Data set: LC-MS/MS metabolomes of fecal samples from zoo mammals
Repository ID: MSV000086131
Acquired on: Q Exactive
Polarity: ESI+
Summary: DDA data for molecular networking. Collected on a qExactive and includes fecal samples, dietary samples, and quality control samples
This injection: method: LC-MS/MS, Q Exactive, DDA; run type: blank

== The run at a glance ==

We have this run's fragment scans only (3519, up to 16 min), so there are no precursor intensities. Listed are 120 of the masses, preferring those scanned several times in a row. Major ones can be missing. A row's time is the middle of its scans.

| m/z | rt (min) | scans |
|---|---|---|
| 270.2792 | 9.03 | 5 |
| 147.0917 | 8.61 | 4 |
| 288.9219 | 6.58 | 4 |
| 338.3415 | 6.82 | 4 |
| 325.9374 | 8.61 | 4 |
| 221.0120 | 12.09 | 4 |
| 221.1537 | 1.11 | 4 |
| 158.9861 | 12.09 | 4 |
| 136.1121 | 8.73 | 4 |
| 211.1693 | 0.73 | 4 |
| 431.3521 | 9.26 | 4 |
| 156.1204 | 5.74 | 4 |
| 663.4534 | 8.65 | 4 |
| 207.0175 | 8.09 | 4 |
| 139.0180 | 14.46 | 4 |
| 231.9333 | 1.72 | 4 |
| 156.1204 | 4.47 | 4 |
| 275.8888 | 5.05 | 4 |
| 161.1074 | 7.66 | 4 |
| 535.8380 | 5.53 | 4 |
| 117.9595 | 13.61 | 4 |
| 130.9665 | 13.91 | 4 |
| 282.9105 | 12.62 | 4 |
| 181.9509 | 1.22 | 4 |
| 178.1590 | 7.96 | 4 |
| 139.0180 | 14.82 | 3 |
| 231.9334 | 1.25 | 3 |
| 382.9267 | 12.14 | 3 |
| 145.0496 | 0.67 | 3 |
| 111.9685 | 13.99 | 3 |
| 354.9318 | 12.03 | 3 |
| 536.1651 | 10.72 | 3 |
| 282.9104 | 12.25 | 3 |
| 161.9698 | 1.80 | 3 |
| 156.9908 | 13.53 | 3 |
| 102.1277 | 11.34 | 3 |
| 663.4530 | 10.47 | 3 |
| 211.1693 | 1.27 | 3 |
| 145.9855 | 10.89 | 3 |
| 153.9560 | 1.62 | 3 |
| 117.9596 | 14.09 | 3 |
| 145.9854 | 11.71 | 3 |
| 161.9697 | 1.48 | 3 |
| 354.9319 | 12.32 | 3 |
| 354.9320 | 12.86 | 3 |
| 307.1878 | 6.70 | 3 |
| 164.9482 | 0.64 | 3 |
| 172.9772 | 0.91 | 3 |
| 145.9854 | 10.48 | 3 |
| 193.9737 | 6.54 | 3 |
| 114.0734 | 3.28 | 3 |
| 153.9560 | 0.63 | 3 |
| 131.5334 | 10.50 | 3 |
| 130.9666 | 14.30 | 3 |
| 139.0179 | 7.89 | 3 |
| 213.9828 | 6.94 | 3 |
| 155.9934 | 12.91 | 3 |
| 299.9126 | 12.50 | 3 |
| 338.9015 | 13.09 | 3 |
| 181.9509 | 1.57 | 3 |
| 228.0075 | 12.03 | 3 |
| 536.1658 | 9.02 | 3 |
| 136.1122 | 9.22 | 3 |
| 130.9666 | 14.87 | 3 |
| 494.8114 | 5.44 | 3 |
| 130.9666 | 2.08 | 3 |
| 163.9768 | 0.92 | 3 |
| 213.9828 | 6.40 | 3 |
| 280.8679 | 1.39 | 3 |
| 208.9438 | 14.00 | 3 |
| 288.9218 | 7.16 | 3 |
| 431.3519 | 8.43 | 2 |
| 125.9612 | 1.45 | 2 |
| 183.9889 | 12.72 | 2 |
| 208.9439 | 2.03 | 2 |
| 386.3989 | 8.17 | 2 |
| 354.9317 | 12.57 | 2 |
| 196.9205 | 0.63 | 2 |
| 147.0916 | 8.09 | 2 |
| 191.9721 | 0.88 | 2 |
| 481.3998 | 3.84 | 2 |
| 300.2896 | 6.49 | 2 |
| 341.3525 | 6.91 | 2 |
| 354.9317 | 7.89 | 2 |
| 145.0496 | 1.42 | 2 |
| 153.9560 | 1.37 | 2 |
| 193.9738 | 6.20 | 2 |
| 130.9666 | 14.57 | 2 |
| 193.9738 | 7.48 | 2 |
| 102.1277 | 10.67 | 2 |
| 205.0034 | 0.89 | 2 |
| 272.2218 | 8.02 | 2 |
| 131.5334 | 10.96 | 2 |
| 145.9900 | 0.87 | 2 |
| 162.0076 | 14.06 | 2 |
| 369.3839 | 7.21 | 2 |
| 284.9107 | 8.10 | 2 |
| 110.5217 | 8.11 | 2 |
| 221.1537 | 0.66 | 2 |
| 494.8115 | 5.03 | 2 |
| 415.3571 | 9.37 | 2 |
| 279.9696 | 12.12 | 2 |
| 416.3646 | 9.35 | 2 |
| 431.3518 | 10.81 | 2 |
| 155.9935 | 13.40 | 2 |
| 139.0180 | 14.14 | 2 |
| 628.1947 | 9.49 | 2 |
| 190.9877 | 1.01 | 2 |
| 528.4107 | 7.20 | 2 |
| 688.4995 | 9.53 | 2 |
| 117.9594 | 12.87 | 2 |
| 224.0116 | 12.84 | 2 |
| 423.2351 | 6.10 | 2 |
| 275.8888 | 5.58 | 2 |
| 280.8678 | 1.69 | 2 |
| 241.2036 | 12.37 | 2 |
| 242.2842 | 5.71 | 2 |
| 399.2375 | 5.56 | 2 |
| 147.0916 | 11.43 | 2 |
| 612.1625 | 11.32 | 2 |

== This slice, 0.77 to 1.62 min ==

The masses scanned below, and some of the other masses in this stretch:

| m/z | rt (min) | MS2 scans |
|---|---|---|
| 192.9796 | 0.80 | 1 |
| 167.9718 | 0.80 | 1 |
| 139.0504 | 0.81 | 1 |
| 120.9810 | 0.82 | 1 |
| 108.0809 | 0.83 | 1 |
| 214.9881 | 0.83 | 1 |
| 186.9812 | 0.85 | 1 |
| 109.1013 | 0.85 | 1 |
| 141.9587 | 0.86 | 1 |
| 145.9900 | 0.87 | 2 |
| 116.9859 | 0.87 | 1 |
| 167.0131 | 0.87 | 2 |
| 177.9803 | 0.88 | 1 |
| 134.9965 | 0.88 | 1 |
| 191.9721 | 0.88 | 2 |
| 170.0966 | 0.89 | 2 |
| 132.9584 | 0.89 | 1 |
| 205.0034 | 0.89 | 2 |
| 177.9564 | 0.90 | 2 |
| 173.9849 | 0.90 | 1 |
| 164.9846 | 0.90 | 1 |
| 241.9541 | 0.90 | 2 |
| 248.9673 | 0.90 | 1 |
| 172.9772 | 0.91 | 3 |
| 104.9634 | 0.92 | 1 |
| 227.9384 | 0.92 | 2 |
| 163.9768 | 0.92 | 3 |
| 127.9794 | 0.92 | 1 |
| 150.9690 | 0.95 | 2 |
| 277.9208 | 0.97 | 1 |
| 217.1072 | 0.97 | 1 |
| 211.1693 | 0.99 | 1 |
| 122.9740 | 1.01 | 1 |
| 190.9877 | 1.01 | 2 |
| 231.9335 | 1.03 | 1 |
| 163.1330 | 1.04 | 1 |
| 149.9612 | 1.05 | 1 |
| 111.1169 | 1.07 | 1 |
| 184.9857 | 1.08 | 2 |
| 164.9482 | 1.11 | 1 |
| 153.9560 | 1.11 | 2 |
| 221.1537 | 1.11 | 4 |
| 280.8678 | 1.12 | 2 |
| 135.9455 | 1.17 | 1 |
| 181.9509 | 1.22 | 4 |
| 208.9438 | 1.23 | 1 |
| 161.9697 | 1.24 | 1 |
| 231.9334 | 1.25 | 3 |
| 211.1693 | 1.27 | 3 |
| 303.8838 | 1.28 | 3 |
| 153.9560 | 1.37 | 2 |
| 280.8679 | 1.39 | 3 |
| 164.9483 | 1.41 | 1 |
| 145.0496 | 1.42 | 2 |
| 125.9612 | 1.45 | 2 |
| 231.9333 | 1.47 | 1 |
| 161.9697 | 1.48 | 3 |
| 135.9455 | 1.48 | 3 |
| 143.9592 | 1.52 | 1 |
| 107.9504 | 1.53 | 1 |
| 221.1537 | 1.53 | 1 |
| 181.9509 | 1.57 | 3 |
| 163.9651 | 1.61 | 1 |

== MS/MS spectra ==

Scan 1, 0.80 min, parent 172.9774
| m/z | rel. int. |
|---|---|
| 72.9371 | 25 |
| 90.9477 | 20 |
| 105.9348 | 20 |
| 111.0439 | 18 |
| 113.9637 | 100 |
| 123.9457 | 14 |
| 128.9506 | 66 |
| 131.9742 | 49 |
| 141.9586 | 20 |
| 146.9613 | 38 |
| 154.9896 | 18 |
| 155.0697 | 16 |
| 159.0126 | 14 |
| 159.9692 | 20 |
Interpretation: Likely inorganic or metal-containing ion. Estimated probability 0.80.

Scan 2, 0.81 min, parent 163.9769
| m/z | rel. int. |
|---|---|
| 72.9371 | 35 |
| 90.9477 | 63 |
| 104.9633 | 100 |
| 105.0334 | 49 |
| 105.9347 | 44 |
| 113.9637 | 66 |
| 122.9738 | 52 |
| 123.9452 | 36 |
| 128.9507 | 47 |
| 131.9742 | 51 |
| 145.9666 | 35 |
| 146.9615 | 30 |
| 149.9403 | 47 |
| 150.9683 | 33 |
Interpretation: Likely inorganic or metal-containing ion. Estimated probability 0.80.

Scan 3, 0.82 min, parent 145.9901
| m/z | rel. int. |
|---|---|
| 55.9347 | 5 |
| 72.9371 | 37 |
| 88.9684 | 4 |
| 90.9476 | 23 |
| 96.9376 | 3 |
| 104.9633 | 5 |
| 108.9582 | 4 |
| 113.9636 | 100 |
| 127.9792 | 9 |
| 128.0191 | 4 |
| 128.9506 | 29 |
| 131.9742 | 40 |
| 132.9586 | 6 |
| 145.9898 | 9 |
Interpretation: Likely inorganic or metal-containing ion. Estimated probability 0.80.

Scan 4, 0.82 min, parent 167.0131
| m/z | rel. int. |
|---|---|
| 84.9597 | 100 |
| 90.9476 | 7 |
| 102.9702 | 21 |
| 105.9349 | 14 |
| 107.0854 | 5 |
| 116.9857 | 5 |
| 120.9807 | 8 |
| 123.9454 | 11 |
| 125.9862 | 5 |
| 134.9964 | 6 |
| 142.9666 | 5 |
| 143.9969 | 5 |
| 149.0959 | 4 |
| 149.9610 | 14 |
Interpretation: Likely inorganic or metal-containing ion. Estimated probability 0.65.

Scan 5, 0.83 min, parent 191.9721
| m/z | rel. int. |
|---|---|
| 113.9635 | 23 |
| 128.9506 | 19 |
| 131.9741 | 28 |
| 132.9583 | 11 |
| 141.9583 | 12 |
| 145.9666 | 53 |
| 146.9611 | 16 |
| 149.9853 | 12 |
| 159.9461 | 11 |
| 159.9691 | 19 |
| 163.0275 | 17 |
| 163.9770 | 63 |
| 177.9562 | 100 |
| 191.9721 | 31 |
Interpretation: Likely inorganic or metal-containing ion. Estimated probability 0.80.

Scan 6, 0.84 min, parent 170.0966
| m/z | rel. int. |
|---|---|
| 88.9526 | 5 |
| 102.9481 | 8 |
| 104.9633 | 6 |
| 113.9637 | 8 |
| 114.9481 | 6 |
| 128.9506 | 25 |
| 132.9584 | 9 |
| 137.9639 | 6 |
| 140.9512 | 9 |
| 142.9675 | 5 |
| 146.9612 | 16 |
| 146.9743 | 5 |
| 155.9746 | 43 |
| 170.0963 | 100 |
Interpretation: Ion formula probably C12H12N+. A better scan would help confirm this.

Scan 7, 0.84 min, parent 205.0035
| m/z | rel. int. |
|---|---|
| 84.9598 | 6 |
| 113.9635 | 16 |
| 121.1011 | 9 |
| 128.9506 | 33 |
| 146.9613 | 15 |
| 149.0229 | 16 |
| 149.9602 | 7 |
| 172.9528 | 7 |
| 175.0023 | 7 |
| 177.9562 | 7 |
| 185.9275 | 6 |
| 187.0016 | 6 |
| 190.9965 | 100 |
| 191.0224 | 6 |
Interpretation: Likely inorganic or metal-containing ion. A better scan would help confirm this. Estimated probability 0.78.

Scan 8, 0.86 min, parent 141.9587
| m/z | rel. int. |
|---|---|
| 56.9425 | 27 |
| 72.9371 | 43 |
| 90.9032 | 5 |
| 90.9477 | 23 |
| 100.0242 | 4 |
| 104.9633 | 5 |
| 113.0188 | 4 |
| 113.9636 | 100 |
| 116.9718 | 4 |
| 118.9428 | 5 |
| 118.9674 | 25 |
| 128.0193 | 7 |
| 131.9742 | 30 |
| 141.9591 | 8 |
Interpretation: Likely inorganic or metal-containing ion. Estimated probability 0.80.

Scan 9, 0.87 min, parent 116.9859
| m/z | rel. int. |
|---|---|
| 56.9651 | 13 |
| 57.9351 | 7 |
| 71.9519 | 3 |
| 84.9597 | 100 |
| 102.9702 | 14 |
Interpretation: Likely inorganic or metal-containing ion. Estimated probability 0.80.

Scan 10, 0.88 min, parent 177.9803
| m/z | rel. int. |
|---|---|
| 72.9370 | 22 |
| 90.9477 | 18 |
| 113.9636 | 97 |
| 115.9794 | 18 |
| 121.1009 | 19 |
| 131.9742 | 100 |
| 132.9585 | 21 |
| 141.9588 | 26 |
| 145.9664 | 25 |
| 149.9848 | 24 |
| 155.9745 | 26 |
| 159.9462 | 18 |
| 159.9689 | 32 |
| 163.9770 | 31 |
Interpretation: Ion formula probably C4H4NO5S+. Estimated probability 0.80.
Annotated peaks: 113.9636 C3NO2S+ (CH2O2 + H2O lost); 115.9794 C3H2NO2S+ (CH2O3 lost); 131.9742 C3H2NO3S+ (CH2O2 lost); 132.9585 C3HO4S+ (CH3NO lost); 141.9588 C4NO3S+ (2 H2O lost); 149.9848 C3H4NO4S+ (CO lost); 159.9462 C4O5S+•; 159.9689 C4H2NO4S+ (H2O lost)

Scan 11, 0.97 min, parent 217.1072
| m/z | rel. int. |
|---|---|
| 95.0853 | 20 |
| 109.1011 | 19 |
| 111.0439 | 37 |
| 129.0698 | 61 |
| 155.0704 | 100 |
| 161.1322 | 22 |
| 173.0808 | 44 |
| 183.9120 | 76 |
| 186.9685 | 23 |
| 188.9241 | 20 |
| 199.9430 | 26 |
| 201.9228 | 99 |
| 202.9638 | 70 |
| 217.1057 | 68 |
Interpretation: Ion formula probably C10H17O5+. This spectrum alone may not be enough to confirm it.

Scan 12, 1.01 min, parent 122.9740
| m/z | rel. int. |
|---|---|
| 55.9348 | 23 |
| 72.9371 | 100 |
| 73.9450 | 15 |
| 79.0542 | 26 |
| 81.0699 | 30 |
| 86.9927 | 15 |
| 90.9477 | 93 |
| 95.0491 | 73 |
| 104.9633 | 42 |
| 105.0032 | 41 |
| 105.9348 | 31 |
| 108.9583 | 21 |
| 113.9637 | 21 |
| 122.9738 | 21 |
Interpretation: Likely inorganic or metal-containing ion. Estimated probability 0.80.

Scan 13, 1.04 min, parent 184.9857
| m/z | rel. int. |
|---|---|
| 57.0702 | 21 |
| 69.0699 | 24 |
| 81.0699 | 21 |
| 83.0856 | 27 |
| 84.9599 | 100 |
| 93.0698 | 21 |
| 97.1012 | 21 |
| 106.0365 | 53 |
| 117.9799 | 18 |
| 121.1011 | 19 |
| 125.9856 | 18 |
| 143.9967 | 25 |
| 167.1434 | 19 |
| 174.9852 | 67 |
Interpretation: Likely inorganic or metal-containing ion. A better scan would help confirm this. Estimated probability 0.78.

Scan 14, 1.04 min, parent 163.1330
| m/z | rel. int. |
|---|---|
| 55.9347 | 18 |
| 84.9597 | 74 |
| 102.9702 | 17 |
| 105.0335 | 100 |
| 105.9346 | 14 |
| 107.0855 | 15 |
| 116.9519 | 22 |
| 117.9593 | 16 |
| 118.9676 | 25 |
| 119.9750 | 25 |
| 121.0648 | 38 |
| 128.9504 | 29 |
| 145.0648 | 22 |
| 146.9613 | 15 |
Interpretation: Unknown.

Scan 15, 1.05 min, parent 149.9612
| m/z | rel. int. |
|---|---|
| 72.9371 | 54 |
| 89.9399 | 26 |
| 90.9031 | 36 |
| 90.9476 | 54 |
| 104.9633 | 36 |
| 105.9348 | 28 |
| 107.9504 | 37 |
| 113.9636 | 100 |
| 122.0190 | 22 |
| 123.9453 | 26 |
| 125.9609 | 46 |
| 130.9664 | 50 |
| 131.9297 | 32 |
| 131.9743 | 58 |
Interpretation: Likely inorganic or metal-containing ion. Estimated probability 0.80.

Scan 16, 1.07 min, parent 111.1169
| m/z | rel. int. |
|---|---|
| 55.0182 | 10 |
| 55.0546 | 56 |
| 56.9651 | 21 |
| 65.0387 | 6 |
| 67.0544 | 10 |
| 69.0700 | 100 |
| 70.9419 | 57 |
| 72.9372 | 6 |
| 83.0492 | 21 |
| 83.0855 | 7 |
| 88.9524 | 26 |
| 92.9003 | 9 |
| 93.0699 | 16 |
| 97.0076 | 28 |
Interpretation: The ion is C8H15+.

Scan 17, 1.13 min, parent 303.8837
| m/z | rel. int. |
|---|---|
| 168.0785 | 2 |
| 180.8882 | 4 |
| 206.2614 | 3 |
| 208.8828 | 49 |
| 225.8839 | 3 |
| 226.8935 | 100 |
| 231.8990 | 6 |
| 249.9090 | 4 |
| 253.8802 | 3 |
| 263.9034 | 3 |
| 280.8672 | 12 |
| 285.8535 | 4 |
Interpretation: Likely inorganic or metal-containing ion. Estimated probability 0.80.

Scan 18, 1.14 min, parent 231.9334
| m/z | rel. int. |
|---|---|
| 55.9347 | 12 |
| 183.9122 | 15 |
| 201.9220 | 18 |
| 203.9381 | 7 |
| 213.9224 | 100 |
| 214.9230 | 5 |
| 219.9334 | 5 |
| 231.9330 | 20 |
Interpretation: Likely inorganic or metal-containing ion. Estimated probability 0.80.

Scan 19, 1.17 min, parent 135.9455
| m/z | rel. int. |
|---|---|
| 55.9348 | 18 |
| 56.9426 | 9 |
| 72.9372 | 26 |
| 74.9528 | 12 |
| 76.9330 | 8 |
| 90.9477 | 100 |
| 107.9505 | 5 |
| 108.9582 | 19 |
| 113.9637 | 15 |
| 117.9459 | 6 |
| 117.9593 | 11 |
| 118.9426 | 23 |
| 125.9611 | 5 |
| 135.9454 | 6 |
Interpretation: Likely inorganic or metal-containing ion. Estimated probability 0.80.

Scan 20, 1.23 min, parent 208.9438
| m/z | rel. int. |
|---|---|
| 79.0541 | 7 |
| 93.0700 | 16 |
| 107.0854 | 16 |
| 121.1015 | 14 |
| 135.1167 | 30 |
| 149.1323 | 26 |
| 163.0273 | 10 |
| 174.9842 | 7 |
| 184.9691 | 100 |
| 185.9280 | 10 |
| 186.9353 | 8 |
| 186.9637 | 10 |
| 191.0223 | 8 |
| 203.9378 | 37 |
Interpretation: No confident match or formula.

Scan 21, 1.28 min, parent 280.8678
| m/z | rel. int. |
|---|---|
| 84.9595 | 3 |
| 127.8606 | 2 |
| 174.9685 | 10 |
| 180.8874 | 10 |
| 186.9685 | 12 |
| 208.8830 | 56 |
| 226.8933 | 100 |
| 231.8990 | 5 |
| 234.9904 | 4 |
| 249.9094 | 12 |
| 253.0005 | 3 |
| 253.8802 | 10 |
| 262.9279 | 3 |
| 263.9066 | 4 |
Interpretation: Likely inorganic or metal-containing ion. Estimated probability 0.80.

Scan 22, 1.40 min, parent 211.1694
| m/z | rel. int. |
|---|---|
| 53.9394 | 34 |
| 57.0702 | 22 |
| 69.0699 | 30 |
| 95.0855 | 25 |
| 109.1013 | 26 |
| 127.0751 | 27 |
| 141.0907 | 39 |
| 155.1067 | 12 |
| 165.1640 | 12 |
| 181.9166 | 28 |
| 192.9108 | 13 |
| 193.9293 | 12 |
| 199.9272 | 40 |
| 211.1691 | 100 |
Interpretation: C13H23O2+; most likely C13H22O2 as [M+H]+. No structure assigned. Estimated probability 0.96.
Annotated peaks: 57.0702 C4H9+ (C9H14O2 lost); 69.0699 C5H9+ (C8H14O2 lost); 95.0855 C7H11+ (C6H12O2 lost); 109.1013 C8H13+ (C5H10O2 lost); 127.0751 C7H11O2+ (C6H12 lost); 141.0907 C8H13O2+ (C5H10 lost); 155.1067 C9H15O2+ (C4H8 lost); 165.1640 C12H21+ (CH2O2 lost); 211.1691 C13H23O2+ precursor
Chance of each structure for C13H22O2 [M+H]+: 10-methyldodec-3-en-4-olide, CCC(C)CCCCCC1=CCC(=O)O1 (0.08); 5-methyl-3-(5-methylheptyl)furan-2(5H)-one, CCC(C)CCCCC1=CC(C)OC1=O (0.03); not listed (0.89)

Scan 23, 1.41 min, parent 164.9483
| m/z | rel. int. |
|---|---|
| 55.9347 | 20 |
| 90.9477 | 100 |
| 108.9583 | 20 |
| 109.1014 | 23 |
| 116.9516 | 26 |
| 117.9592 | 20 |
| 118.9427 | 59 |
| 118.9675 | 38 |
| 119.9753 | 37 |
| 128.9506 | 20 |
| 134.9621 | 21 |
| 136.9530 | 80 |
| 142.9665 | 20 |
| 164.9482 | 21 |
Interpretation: Likely inorganic or metal-containing ion. Estimated probability 0.80.

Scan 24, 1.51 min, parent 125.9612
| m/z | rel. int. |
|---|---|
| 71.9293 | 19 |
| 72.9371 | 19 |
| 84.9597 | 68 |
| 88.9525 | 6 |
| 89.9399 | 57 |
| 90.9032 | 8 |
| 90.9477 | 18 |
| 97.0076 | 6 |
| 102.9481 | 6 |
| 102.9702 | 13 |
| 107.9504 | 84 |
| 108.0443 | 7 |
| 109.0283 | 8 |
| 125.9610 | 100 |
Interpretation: Likely inorganic or metal-containing ion. Estimated probability 0.80.

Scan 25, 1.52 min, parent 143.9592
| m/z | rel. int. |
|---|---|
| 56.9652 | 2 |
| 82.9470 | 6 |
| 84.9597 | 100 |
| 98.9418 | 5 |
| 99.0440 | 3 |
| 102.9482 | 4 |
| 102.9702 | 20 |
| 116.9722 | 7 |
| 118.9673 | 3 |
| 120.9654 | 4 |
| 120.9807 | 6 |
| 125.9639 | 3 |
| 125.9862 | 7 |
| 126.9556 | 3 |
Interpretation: Likely inorganic or metal-containing ion. Estimated probability 0.80.

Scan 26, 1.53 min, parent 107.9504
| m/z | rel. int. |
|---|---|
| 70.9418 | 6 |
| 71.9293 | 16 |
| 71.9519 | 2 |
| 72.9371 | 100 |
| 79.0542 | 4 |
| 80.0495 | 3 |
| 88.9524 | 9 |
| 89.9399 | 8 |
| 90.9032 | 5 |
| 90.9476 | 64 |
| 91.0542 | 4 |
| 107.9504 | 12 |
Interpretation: Likely inorganic or metal-containing ion. Estimated probability 0.80.

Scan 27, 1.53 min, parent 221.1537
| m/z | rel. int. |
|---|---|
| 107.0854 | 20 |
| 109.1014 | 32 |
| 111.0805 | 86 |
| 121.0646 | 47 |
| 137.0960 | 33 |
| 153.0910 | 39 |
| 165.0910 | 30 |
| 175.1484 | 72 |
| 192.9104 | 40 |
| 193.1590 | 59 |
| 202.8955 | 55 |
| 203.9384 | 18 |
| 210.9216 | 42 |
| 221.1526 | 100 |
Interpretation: The ion is C14H21O2+. Estimated probability 1.00.
Annotated peaks: 107.0854 C8H11+ (C6H10O2 lost); 109.1014 C8H13+ (C6H8O2 lost); 111.0805 C7H11O+ (C7H10O lost); 121.0646 C8H9O+ (C6H12O lost); 137.0960 C9H13O+ (C5H8O lost); 153.0910 C9H13O2+ (C5H8 lost); 165.0910 C10H13O2+ (C4H8 lost); 175.1484 C13H19+ (CH2O2 lost); 193.1590 C13H21O+ (CO lost); 221.1526 C14H21O2+ precursor

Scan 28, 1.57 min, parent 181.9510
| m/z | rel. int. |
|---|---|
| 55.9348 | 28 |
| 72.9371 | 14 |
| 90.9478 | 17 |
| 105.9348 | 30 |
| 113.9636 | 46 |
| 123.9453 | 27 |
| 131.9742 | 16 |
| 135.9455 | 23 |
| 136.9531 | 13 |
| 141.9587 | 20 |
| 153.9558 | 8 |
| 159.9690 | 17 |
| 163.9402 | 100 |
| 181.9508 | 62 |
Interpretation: Likely inorganic or metal-containing ion. Estimated probability 0.80.

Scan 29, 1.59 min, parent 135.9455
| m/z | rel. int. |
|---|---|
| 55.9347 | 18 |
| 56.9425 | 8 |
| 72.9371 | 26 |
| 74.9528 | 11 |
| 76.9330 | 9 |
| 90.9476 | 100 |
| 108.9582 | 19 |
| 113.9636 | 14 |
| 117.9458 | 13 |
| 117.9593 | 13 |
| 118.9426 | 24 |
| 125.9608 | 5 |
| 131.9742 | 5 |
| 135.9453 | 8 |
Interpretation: Likely inorganic or metal-containing ion. Estimated probability 0.80.

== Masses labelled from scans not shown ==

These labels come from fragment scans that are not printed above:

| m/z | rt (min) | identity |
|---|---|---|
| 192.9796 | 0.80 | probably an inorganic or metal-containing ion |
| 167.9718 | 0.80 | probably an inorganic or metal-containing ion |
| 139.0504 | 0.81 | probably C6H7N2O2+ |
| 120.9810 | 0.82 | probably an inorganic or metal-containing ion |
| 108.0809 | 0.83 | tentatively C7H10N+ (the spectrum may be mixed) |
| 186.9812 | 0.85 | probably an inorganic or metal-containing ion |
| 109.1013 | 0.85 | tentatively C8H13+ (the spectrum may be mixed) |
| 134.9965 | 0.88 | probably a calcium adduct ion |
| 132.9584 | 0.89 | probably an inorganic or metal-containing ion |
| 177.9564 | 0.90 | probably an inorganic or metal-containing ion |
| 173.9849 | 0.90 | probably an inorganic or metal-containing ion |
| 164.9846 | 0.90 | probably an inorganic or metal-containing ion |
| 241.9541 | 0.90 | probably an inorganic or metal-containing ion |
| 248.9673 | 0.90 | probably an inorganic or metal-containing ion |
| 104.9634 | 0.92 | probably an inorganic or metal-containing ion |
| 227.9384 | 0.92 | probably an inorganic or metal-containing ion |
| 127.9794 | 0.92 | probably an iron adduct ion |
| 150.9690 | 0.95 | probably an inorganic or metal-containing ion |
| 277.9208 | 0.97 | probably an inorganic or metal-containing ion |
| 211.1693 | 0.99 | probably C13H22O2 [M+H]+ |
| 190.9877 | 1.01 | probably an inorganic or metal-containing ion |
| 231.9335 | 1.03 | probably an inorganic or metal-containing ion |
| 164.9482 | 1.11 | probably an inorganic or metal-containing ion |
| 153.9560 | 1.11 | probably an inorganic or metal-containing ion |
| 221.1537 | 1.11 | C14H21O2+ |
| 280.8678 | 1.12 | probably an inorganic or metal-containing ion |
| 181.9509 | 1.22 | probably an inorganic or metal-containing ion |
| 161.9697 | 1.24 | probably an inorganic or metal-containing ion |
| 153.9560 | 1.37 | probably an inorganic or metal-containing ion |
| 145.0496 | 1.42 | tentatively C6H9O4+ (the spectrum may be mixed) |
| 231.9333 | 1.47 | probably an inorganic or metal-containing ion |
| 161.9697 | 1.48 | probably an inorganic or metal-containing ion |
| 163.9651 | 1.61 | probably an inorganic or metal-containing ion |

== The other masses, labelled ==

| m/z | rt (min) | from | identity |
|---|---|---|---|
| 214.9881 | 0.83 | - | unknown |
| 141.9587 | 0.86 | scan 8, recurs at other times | probably an inorganic or metal-containing ion (perhaps background, or a peak's tail) |
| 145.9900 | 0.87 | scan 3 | probably an inorganic or metal-containing ion |
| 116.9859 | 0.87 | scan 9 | probably an inorganic or metal-containing ion |
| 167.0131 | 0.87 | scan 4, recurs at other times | probably an inorganic or metal-containing ion (perhaps background, or a peak's tail) |
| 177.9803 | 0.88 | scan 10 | tentatively C4H4NO5S+ |
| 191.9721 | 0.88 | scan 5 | probably an inorganic or metal-containing ion |
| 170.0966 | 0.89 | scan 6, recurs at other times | tentatively C12H12N+ (perhaps background, or a peak's tail) |
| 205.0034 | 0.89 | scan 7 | probably an inorganic or metal-containing ion |
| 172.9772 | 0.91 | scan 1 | probably an inorganic or metal-containing ion |
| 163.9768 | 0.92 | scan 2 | probably an inorganic or metal-containing ion |
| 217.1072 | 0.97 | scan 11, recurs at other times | tentatively C10H17O5+ (perhaps background, or a peak's tail) |
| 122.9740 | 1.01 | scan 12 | probably an inorganic or metal-containing ion |
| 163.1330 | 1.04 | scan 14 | unknown |
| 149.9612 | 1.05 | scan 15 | probably an inorganic or metal-containing ion |
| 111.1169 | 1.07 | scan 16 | probably C8H15+ |
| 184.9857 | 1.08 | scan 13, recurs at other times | probably an inorganic or metal-containing ion (perhaps background, or a peak's tail) |
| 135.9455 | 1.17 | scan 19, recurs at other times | probably an inorganic or metal-containing ion (perhaps background, or a peak's tail) |
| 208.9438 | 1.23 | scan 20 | unknown |
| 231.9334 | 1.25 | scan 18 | probably an inorganic or metal-containing ion |
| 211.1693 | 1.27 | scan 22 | probably C13H22O2 [M+H]+ |
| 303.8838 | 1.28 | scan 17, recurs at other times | probably an inorganic or metal-containing ion (perhaps background, or a peak's tail) |
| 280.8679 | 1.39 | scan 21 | probably an inorganic or metal-containing ion |
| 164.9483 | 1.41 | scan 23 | probably an inorganic or metal-containing ion |
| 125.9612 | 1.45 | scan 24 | probably an inorganic or metal-containing ion |
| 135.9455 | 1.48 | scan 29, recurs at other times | probably an inorganic or metal-containing ion (perhaps background, or a peak's tail) |
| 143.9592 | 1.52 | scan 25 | probably an inorganic or metal-containing ion |
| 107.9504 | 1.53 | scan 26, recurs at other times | probably an inorganic or metal-containing ion (perhaps background, or a peak's tail) |
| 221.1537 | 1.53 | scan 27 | C14H21O2+ |
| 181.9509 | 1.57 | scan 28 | probably an inorganic or metal-containing ion |